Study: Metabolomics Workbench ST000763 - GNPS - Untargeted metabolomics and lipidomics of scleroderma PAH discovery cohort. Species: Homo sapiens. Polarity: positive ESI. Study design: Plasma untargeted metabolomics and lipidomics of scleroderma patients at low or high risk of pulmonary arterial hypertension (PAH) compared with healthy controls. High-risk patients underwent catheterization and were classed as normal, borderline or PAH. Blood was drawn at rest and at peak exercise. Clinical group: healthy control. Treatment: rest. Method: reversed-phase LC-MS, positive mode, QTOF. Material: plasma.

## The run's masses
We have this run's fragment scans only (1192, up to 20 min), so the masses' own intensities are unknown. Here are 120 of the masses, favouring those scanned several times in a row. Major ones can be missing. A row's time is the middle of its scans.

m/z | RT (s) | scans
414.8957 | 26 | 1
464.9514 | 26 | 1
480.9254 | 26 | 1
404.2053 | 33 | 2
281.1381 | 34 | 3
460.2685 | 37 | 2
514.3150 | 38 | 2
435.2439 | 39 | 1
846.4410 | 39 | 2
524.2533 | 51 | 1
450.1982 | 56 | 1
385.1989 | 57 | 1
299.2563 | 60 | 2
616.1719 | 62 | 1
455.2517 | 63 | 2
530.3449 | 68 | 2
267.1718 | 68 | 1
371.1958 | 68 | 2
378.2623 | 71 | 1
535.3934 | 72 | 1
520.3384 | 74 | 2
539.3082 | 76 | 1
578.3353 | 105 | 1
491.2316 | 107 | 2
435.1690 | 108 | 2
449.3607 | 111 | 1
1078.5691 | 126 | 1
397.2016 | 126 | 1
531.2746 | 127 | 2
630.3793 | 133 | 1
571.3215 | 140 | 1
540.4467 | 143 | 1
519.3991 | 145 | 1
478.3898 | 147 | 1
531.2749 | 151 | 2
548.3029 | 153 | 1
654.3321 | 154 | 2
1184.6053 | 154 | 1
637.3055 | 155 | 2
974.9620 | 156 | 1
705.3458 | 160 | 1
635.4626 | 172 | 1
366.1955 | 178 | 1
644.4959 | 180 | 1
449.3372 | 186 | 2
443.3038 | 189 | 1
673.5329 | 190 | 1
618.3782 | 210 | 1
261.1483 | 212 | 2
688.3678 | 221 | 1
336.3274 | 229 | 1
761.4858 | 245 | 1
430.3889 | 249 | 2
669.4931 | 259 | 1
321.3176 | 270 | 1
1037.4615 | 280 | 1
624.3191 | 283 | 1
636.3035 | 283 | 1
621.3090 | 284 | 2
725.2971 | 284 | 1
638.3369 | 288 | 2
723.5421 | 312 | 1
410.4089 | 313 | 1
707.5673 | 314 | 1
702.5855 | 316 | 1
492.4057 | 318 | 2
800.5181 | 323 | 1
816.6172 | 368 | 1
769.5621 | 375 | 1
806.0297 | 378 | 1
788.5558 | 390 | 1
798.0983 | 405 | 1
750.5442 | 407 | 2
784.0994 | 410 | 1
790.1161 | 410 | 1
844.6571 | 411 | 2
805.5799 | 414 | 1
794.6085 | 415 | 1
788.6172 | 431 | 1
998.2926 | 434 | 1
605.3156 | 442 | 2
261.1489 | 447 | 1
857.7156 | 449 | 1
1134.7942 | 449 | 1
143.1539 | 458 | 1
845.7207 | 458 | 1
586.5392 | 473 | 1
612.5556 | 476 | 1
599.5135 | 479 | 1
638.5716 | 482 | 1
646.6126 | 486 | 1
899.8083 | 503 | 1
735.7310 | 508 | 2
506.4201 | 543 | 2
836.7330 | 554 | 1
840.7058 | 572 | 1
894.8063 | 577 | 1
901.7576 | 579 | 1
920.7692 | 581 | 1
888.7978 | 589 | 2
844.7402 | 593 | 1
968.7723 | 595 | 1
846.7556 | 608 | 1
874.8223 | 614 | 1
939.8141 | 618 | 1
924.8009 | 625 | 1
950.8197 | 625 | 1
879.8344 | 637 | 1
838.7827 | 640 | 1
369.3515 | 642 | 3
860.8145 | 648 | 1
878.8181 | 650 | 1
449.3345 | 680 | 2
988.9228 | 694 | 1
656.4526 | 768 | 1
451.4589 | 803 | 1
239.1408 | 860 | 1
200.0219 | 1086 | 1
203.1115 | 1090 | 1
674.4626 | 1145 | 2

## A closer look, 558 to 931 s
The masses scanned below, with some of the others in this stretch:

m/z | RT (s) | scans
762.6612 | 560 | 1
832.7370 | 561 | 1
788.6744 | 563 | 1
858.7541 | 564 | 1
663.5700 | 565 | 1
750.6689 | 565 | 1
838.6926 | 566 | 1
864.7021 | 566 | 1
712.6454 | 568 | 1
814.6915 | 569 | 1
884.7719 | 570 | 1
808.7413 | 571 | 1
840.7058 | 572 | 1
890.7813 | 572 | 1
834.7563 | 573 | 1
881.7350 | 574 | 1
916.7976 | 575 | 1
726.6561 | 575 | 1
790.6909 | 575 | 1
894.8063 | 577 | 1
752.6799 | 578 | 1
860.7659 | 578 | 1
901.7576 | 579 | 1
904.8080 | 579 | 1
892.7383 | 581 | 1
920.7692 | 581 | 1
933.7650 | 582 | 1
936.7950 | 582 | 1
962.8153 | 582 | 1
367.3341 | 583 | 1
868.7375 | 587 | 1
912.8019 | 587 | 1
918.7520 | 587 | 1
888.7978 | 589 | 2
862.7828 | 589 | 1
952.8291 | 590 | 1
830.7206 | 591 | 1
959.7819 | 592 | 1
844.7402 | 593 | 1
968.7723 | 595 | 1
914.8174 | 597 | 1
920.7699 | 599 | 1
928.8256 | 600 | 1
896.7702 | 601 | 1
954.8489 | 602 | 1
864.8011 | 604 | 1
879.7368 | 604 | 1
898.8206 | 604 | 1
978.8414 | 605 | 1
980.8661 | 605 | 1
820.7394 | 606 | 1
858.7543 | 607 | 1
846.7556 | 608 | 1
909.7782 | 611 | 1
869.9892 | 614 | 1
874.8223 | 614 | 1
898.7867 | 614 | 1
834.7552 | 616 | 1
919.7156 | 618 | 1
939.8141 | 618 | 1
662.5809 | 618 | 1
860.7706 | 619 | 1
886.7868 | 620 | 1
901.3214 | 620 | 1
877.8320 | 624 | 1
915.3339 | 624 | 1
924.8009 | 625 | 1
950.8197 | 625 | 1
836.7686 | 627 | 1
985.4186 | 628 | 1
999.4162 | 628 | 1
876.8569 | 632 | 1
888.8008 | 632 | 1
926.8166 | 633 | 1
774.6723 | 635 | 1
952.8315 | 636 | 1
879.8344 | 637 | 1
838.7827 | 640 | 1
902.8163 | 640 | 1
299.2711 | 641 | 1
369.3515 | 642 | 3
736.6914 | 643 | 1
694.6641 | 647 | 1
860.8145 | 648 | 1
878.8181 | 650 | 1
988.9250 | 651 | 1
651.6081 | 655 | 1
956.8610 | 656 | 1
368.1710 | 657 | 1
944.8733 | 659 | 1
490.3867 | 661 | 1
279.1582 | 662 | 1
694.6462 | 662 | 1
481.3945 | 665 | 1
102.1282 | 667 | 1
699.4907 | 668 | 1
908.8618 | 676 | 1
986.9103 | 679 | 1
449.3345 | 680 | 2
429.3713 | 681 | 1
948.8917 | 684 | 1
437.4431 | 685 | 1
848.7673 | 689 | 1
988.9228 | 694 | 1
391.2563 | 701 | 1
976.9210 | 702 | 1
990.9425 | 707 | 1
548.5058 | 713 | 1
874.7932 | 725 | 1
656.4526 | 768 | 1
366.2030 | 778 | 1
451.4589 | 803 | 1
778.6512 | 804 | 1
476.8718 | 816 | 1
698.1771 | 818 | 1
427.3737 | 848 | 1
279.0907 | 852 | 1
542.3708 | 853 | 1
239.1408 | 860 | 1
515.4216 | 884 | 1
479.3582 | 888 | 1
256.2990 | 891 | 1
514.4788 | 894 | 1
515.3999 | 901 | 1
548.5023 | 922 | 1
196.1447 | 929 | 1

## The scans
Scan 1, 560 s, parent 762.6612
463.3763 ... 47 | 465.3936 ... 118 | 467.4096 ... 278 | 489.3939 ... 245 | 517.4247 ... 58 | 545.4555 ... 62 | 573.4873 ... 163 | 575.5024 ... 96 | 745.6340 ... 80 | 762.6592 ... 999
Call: triacylglycerol; TG 44:3; C47H84O6; [M+NH4]+.
Peaks: 463.3763: C29H51O4+; 465.3936: C29H53O4+; 467.4096: C29H55O4+; 489.3939: C31H53O4+; 517.4247: C33H57O4+; 545.4555: C35H61O4+; 573.4873: C37H65O4+; 575.5024: C37H67O4+; 745.6340: C47H85O6+; 762.6592: C47H88NO6+ (precursor)

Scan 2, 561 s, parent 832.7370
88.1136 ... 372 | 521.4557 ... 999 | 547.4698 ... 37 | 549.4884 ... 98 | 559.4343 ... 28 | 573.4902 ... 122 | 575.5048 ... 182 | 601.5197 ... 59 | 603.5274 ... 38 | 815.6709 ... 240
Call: Composition C52H98NO6+; not identified further.
Peaks: 521.4557: C33H61O4+; 549.4884: C35H65O4+; 573.4902: C37H65O4+; 575.5048: C37H67O4+; 601.5197: C39H69O4+

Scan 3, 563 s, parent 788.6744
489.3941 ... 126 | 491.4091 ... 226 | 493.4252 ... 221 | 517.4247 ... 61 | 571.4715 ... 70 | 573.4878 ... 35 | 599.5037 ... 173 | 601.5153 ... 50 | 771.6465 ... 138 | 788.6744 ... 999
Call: Lipid: TG 46:4 (C49H86O6, [M+NH4]+).
Peaks: 489.3941: C31H53O4+; 491.4091: C31H55O4+; 493.4252: C31H57O4+; 517.4247: C33H57O4+; 571.4715: C37H63O4+; 573.4878: C37H65O4+; 599.5037: C39H67O4+; 771.6465: C49H87O6+; 788.6744: C49H90NO6+ (precursor)

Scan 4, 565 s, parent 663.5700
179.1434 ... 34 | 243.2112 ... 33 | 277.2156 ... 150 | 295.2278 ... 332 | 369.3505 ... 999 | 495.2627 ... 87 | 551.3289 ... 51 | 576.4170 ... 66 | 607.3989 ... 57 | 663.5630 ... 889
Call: Ranked ion formulas (unconfirmed): C45H75O3+, score 0.58. If right, neutral C45H74O3, [M+H]+. Assuming C45H75O3+: assigned ions: 369.3505 C27H45+, 295.2278 C18H31O3+, 277.2156 C18H29O2+.

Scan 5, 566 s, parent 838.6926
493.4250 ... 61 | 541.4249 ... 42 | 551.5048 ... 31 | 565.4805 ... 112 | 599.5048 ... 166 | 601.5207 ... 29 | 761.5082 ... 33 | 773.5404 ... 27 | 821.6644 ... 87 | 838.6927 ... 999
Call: Level 3: TG 50:7 | C53H88O6 | [M+NH4]+. Sum composition; the individual chains are not resolved.
Peaks: 493.4250: C31H57O4+; 541.4249: C35H57O4+; 551.5048: C35H67O4+; 565.4805: C35H65O5+; 599.5048: C39H67O4+; 601.5207: C39H69O4+; 821.6644: C53H89O6+; 838.6927: C53H92NO6+ (precursor)

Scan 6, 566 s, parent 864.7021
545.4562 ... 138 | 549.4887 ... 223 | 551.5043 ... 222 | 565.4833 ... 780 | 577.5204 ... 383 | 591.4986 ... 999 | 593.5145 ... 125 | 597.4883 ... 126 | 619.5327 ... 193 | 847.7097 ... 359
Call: Composition C55H94NO6+; not identified further. Likely class: Glycerolipids.
Peaks: 545.4562: C35H61O4+; 549.4887: C35H65O4+; 551.5043: C35H67O4+; 565.4833: C35H65O5+; 577.5204: C37H69O4+; 591.4986: C37H67O5+; 593.5145: C37H69O5+; 597.4883: C39H65O4+; 619.5327: C39H71O5+; 847.7097: C55H93NO5+•

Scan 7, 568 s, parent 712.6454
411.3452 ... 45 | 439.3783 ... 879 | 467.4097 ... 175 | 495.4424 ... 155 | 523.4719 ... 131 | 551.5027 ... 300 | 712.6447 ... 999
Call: [M+NH4]+ of TG 40:0, C43H82O6 (rule-based lipid annotation).
Peaks: 411.3452: C25H47O4+; 439.3783: C27H51O4+; 467.4097: C29H55O4+; 495.4424: C31H59O4+; 523.4719: C33H63O4+; 551.5027: C35H67O4+; 712.6447: C43H86NO6+ (precursor)

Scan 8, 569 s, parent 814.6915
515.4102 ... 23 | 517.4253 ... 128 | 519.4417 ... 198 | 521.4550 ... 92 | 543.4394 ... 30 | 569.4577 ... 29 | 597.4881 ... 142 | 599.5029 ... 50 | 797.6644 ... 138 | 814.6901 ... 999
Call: triacylglycerol; TG 48:5; C51H88O6; [M+NH4]+.
Peaks: 515.4102: C33H55O4+; 517.4253: C33H57O4+; 519.4417: C33H59O4+; 521.4550: C33H61O4+; 543.4394: C35H59O4+; 569.4577: C37H61O4+; 597.4881: C39H65O4+; 599.5029: C39H67O4+; 797.6644: C51H89O6+; 814.6901: C51H92NO6+ (precursor)

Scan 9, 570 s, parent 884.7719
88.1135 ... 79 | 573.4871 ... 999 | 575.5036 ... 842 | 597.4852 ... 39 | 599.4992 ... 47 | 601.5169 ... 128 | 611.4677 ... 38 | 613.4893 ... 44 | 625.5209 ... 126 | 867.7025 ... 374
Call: Lipid: TG 53:5 (C56H98O6, [M+NH4]+).
Peaks: 573.4871: C37H65O4+; 575.5036: C37H67O4+; 601.5169: C39H69O4+; 625.5209: C41H69O4+

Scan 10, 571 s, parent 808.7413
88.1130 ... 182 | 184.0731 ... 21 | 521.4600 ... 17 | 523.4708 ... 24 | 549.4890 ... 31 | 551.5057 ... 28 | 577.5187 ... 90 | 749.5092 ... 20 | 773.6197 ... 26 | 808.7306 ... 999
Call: Composition C50H98NO6+; not identified further.
Peaks: 521.4600: C33H61O4+; 523.4708: C33H63O4+; 549.4890: C35H65O4+; 551.5057: C35H67O4+; 577.5187: C37H69O4+

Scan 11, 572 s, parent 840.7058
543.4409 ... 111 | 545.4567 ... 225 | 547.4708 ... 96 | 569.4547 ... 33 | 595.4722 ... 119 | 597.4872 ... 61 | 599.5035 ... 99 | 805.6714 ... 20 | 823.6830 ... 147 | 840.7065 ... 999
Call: [M+NH4]+ of TG 50:6, C53H90O6 (rule-based lipid annotation).
Peaks: 543.4409: C35H59O4+; 545.4567: C35H61O4+; 547.4708: C35H63O4+; 569.4547: C37H61O4+; 595.4722: C39H63O4+; 597.4872: C39H65O4+; 599.5035: C39H67O4+; 805.6714: C53H89O5+; 823.6830: C53H91O6+; 840.7065: C53H94NO6+ (precursor)

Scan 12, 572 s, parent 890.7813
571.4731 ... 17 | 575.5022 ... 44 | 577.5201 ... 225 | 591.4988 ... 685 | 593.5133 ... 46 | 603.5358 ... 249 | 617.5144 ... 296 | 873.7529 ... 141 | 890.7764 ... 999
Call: Tentative composition C55H104NO7+.
Peaks: 575.5022: C37H67O4+; 577.5201: C37H69O4+; 591.4988: C37H67O5+; 593.5133: C37H69O5+; 603.5358: C39H71O4+; 617.5144: C39H69O5+; 873.7529: C55H101O7+; 890.7764: C55H104NO7+ (precursor)

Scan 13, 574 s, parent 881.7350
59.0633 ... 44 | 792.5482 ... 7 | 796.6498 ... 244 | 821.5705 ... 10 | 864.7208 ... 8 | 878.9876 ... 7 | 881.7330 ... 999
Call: Tentative composition C55H97N2O6+. Another ion of the same compound would help confirm this.
Peaks: 796.6498: C50H86NO6+; 881.7330: C55H97N2O6+ (precursor)

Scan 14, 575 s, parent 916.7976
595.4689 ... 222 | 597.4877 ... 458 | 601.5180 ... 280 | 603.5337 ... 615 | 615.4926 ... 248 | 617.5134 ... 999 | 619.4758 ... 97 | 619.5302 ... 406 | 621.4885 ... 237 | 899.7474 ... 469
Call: Likely formula C57H102O7 ([M+NH4]+, ion C57H106NO7+).
Peaks: 601.5180: C39H69O4+; 603.5337: C39H71O4+; 617.5134: C39H69O5+; 619.5302: C39H71O5+

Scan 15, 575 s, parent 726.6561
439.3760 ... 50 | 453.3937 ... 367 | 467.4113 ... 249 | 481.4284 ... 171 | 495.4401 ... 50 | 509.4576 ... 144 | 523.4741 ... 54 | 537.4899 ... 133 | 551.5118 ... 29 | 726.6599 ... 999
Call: Lipid: TG 41:0 (C44H84O6, [M+NH4]+).
Peaks: 453.3937: C28H53O4+; 467.4113: C29H55O4+; 481.4284: C30H57O4+; 495.4401: C31H59O4+; 509.4576: C32H61O4+; 523.4741: C33H63O4+; 537.4899: C34H65O4+; 726.6599: C44H88NO6+ (precursor)

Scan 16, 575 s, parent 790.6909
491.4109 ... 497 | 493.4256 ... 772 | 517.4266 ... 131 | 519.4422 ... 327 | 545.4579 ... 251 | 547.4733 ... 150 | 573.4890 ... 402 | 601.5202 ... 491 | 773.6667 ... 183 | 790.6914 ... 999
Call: Lipid: TG 46:3 (C49H88O6, [M+NH4]+).
Peaks: 491.4109: C31H55O4+; 493.4256: C31H57O4+; 517.4266: C33H57O4+; 519.4422: C33H59O4+; 545.4579: C35H61O4+; 547.4733: C35H63O4+; 573.4890: C37H65O4+; 601.5202: C39H69O4+; 773.6667: C49H89O6+; 790.6914: C49H92NO6+ (precursor)

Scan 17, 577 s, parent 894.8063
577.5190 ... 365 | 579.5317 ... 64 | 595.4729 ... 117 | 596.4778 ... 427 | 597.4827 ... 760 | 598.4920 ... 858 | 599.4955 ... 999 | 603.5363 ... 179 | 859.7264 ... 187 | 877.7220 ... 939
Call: Tentative composition C55H106NO7+. What was isolated is the M+2 isotope of that ion.

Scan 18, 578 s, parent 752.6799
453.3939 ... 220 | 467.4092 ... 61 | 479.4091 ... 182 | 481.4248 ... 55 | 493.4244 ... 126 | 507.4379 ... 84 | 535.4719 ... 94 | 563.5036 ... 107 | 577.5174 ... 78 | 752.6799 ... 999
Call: Composition C46H90NO6+; not identified further.
Peaks: 453.3939: C28H53O4+; 467.4092: C29H55O4+; 479.4091: C30H55O4+; 481.4248: C30H57O4+; 493.4244: C31H57O4+; 535.4719: C34H63O4+; 563.5036: C36H67O4+; 577.5174: C37H69O4+; 752.6799: C46H90NO6+ (precursor)

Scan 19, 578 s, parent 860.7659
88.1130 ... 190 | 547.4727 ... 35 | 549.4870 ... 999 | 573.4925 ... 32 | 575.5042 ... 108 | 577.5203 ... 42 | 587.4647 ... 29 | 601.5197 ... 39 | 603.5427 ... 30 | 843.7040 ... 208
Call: Likely formula C54H98O6 ([M+NH4]+, ion C54H102NO6+).
Peaks: 549.4870: C35H65O4+; 575.5042: C37H67O4+; 577.5203: C37H69O4+

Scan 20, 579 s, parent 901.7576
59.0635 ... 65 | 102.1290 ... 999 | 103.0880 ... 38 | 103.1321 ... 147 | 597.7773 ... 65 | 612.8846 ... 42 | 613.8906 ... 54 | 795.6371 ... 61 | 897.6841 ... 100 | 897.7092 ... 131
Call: Tentative composition C55H101N2O7+. Another ion of the same compound would help confirm this.
Peaks: 102.1290: C6H16N+

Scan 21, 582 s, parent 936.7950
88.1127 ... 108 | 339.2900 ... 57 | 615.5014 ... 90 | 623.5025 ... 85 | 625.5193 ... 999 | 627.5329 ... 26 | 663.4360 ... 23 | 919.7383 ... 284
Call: Likely formula C60H102O6 ([M+NH4]+, ion C60H106NO6+).
Peaks: 339.2900: C21H39O3+; 615.5014: C39H67O5+; 623.5025: C41H67O4+; 625.5193: C41H69O4+

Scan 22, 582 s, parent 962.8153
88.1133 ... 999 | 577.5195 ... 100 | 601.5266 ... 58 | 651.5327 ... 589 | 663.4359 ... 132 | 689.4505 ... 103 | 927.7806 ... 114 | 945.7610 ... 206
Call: Tentative composition C62H108NO6+.
Peaks: 577.5195: C37H69O4+; 651.5327: C43H71O4+; 927.7806: C62H103O5+

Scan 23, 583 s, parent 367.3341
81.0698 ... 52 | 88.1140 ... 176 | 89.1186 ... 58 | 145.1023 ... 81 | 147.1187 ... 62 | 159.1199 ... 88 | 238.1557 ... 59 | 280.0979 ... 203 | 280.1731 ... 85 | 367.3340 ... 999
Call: Tentative composition C27H43+. A better scan would help confirm this.

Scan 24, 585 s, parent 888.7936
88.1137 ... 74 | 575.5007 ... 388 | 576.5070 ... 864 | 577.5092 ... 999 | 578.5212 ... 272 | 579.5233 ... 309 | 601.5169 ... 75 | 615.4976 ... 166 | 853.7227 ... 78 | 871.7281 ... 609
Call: Composition C56H104NO6+; not identified further. What was isolated is the M+2 isotope of that ion.

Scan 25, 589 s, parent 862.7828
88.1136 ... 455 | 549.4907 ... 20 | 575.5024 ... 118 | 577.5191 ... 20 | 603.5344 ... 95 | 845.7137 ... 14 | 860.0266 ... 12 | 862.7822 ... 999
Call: Composition C54H104NO6+; not identified further.

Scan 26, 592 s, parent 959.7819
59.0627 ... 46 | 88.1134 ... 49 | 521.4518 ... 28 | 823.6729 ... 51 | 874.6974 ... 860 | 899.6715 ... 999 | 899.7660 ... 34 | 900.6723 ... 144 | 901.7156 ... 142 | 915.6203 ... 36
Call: Tentative composition C61H103N2O6+. Another ion of the same compound would help confirm this.

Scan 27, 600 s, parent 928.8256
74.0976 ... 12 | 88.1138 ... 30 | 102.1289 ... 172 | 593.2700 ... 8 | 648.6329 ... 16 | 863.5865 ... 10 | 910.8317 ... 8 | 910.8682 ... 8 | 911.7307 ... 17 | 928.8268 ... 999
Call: By mass alone: 102.1289 C6H16N+, 74.0976 C4H12N+.

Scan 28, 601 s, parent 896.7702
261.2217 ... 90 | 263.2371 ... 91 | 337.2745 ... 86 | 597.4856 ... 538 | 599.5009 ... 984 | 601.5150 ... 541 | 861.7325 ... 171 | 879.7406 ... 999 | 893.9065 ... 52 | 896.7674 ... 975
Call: Level 3: TG 54:6 | C57H98O6 | [M+NH4]+.
Peaks: 261.2217: C18H29O+; 263.2371: C18H31O+; 337.2745: C21H37O3+; 597.4856: C39H65O4+; 599.5009: C39H67O4+; 861.7325: C57H97O5+; 879.7406: C57H99O6+; 896.7674: C57H102NO6+ (precursor)

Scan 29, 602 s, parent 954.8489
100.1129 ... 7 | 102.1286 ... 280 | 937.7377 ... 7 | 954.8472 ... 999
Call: Tentative composition C61H112NO6+.

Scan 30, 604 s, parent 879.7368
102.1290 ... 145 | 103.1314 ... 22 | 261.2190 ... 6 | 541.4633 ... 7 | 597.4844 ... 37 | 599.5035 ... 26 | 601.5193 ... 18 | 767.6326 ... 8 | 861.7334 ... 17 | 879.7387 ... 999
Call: Comes out with scan 28, and together they fit one molecule, C57H98O6, as [M+NH4]+ there and [M+H]+ here. Without that clue: Tentative composition C55H100NaO6+.

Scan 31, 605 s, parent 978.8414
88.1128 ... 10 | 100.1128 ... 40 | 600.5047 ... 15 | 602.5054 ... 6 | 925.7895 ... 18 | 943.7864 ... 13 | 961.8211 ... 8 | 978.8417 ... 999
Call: Mass differences fit NH3 to 961.8211. By mass alone: 100.1128 C6H14N+, 88.1128 C5H14N+.

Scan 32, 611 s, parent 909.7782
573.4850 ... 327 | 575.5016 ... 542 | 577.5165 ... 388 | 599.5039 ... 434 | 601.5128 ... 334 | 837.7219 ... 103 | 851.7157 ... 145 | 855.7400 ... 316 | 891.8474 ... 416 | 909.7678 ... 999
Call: Tentative composition C58H102NO6+. What was isolated is the M+1 isotope of that ion.

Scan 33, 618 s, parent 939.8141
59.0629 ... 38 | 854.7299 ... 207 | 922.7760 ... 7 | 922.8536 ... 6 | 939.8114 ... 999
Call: Tentative composition C60H108NO6+. What was isolated is the M+1 isotope of that ion.

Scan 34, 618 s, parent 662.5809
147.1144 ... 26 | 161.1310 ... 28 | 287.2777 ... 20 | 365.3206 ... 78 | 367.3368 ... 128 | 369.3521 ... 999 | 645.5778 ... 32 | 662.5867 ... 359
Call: A weak lead: CE 18:4, C45H72O2, [M+NH4]+.
Peaks: 365.3206: C27H41+; 367.3368: C27H43+; 369.3521: C27H45+; 662.5867: C45H76NO2+ (precursor)

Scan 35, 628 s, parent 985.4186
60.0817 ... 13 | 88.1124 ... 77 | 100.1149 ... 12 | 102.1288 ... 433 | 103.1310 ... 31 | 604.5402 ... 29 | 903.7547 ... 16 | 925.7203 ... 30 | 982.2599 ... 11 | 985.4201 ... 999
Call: By mass alone: 102.1288 C6H16N+, 88.1124 C5H14N+.

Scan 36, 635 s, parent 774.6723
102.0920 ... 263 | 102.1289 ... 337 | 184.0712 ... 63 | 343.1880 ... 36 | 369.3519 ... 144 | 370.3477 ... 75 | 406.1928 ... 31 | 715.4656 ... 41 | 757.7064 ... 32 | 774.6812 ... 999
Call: By mass alone: 102.1289 C6H16N+, 102.0920 C5H12NO+.

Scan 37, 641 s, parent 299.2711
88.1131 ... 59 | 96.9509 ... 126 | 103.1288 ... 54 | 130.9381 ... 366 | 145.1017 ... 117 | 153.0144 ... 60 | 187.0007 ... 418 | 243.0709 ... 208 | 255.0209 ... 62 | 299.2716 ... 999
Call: By mass alone: 88.1131 C5H14N+.

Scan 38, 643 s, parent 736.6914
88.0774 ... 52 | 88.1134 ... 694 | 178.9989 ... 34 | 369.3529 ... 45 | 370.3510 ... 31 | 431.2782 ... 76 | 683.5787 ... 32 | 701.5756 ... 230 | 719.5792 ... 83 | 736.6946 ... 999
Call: Tentative composition C50H90NO2+. A better scan would help confirm this.
Peaks: 369.3529: C27H45+; 736.6946: C50H90NO2+ (precursor)

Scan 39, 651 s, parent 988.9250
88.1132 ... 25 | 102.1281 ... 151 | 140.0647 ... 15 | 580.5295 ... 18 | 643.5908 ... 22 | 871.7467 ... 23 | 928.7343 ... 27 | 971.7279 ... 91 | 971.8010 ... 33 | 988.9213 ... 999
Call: By mass alone: 102.1281 C6H16N+, 88.1132 C5H14N+.

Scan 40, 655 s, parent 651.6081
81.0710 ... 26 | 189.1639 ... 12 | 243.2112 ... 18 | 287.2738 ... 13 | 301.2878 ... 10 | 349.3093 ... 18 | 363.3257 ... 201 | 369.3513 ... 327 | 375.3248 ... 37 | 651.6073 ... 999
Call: A weak lead: CE 18:1, C45H78O2, [M+H]+.
Peaks: 81.0710: C6H9+; 243.2112: C18H27+; 349.3093: C23H41O2+; 363.3257: C24H43O2+; 369.3513: C27H45+; 375.3248: C25H43O2+; 651.6073: C45H79O2+ (precursor)

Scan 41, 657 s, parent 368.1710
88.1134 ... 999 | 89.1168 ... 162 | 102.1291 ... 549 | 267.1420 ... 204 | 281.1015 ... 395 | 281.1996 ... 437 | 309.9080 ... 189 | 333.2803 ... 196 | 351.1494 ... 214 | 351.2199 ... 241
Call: By mass alone: 102.1291 C6H16N+, 88.1134 C5H14N+.

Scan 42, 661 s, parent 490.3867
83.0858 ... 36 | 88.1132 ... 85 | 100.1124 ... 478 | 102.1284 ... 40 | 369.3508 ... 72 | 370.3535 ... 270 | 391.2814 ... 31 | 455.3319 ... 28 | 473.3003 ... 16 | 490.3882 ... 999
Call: Likely formula C30H51NO4 ([M+H]+, ion C30H52NO4+). A better scan would help confirm this.
Peaks: 83.0858: C6H11+; 88.1132: C5H14N+; 100.1124: C6H14N+; 102.1284: C6H16N+; 369.3508: C27H45+; 490.3882: C30H52NO4+ (precursor)

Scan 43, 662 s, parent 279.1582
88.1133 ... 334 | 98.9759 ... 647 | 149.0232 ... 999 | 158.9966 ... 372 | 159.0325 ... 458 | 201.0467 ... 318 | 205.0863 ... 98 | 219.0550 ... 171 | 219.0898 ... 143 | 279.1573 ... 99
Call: Likely calcium adduct ion: CaC10H27N2O4+.

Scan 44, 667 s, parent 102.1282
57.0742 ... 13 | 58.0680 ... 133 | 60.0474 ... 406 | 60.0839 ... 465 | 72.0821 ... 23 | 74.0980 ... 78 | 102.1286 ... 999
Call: Tentative composition C6H16N+. Possibly formed in the source. Much of the strong signal is not assigned to this ion.

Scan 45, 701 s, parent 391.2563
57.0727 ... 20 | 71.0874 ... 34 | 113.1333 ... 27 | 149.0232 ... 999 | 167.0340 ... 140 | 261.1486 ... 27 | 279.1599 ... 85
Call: Ranked ion formulas (unconfirmed): C22H35N2O4+, score 0.12.

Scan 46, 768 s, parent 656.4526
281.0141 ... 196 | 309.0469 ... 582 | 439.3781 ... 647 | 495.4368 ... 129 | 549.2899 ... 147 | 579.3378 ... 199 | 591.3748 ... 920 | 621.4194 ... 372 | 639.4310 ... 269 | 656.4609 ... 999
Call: Mass differences fit NH3 to 639.4310, H2O + NH3 to 621.4194.

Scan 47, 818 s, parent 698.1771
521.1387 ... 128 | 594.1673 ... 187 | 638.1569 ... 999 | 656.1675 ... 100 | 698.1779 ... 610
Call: Mass differences fit C2H2O to 656.1675, C2H4O2 to 638.1569.

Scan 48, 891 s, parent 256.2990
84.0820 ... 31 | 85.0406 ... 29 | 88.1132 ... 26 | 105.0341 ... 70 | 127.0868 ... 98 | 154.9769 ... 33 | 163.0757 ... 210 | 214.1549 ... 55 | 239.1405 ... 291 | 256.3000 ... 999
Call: No confident match or formula.

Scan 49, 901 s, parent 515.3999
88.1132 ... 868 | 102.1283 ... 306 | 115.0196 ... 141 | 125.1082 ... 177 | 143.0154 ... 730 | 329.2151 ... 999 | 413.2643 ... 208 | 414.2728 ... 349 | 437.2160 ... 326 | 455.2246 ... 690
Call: By mass alone: 125.1082 C7H13N2+, 102.1283 C6H16N+, 88.1132 C5H14N+.

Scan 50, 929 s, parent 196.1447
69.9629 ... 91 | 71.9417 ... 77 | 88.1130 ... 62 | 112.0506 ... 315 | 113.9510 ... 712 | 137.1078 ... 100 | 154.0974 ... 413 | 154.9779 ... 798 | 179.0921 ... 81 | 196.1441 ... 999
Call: Tentative composition C10H18N3O+. Another ion of the same compound would help confirm this.

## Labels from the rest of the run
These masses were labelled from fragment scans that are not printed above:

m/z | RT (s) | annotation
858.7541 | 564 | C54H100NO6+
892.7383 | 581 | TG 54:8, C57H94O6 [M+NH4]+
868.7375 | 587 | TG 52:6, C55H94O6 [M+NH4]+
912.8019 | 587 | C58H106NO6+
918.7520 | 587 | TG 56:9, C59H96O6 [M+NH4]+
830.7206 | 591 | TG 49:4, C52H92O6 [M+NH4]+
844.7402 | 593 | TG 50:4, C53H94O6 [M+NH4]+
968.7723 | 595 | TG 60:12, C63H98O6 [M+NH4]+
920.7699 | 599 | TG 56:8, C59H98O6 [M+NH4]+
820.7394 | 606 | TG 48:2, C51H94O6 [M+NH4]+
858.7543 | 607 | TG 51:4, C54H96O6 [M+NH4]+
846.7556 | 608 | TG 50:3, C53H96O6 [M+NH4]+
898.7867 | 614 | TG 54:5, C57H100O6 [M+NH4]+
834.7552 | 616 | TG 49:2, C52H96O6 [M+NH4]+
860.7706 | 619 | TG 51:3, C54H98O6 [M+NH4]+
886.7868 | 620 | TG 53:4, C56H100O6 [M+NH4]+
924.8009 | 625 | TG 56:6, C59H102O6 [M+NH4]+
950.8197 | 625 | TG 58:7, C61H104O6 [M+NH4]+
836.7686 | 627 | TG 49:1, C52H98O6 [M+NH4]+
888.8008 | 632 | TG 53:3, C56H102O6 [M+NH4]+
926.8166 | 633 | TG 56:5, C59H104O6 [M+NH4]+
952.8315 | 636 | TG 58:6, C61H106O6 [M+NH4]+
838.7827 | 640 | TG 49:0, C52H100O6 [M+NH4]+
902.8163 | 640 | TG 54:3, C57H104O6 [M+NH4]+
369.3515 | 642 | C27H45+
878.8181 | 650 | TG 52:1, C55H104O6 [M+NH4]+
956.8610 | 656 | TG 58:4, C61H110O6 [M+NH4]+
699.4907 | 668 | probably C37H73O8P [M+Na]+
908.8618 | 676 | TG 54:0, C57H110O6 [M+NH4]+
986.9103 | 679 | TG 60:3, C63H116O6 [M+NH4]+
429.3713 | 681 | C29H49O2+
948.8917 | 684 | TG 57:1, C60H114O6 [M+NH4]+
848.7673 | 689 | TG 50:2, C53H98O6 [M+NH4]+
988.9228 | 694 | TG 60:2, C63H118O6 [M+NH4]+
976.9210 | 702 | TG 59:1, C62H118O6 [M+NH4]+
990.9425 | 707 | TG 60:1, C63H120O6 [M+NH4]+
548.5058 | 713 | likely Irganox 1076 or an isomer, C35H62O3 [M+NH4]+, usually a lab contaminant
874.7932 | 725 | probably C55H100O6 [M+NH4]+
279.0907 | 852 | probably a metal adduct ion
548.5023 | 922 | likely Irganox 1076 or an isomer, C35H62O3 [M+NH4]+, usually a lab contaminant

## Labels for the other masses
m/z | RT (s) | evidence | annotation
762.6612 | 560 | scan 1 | TG 44:3, C47H84O6 [M+NH4]+
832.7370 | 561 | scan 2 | C52H98NO6+
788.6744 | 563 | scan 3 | TG 46:4, C49H86O6 [M+NH4]+
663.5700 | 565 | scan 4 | not assigned
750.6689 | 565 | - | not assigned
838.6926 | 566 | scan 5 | TG 50:7, C53H88O6 [M+NH4]+
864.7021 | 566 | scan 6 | C55H94NO6+
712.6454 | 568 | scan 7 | TG 40:0, C43H82O6 [M+NH4]+
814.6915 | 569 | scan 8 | TG 48:5, C51H88O6 [M+NH4]+
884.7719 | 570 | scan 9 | TG 53:5, C56H98O6 [M+NH4]+
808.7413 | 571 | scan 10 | C50H98NO6+
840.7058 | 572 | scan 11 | TG 50:6, C53H90O6 [M+NH4]+
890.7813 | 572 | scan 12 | tentatively C55H104NO7+
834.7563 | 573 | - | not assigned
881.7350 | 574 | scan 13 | tentatively C55H97N2O6+
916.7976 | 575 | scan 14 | probably C57H102O7 [M+NH4]+
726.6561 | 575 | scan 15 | TG 41:0, C44H84O6 [M+NH4]+
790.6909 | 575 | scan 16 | TG 46:3, C49H88O6 [M+NH4]+
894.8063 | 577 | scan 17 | perhaps an isotope peak of C55H106NO7+
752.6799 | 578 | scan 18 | C46H90NO6+
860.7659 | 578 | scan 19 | probably C54H98O6 [M+NH4]+
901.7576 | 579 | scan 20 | tentatively C55H101N2O7+
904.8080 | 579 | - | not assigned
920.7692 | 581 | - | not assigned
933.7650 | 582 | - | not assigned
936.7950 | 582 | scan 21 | probably C60H102O6 [M+NH4]+
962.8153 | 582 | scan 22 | tentatively C62H108NO6+
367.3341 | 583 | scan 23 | tentatively C27H43+
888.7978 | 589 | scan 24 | perhaps an isotope peak of C56H104NO6+
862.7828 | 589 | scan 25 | probably C54H104NO6+
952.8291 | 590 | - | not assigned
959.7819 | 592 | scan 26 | tentatively C61H103N2O6+
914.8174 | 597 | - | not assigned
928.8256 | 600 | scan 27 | not assigned
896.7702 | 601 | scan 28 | TG 54:6, C57H98O6 [M+NH4]+
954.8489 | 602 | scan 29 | tentatively C61H112NO6+
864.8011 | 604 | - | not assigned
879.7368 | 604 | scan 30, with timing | tentatively C55H100NaO6+, though it may just be [M+H]+ of the molecule that gives 896.7702 (TG 54:6)
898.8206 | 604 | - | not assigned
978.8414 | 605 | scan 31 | not assigned
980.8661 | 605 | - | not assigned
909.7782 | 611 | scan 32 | perhaps an isotope peak of C58H102NO6+
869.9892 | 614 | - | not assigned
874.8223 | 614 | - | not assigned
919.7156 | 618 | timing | probably [M+K]+ of the molecule that gives 898.7867 (TG 54:5)
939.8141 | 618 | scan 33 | perhaps an isotope peak of C60H108NO6+
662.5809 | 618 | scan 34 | tentatively CE 18:4, C45H72O2 [M+NH4]+
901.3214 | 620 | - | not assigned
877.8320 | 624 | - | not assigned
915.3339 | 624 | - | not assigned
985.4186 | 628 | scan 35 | not assigned
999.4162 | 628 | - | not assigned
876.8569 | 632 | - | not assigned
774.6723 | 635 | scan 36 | not assigned
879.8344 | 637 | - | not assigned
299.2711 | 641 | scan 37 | not assigned
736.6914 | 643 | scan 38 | tentatively C50H90NO2+
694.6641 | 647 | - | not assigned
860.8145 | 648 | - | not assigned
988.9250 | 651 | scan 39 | not assigned
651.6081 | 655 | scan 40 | tentatively CE 18:1, C45H78O2 [M+H]+
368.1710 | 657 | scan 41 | not assigned
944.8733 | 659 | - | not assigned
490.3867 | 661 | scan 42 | probably C30H51NO4 [M+H]+
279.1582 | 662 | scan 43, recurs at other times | probably a calcium adduct ion (perhaps background, or a peak's tail)
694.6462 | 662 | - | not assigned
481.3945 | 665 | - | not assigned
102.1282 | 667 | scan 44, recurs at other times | tentatively C6H16N+ (the spectrum may be mixed) (perhaps background, or a peak's tail)
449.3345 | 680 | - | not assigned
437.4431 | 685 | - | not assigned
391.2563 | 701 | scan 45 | not assigned
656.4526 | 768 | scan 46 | not assigned
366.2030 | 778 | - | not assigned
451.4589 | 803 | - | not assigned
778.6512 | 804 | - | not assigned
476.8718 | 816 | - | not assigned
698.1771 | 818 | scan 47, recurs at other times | not assigned (perhaps background, or a peak's tail)
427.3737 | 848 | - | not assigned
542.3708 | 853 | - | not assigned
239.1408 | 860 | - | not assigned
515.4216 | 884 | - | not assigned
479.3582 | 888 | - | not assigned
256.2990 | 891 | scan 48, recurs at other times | not assigned (perhaps background, or a peak's tail)
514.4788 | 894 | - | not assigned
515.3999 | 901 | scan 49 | not assigned
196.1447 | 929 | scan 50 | tentatively C10H18N3O+

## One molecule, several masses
- At 614 s, 2 masses probably come from one molecule, TG 54:5 (C57H100O6): 898.7867 [M+NH4]+ and 919.7156 [M+K]+.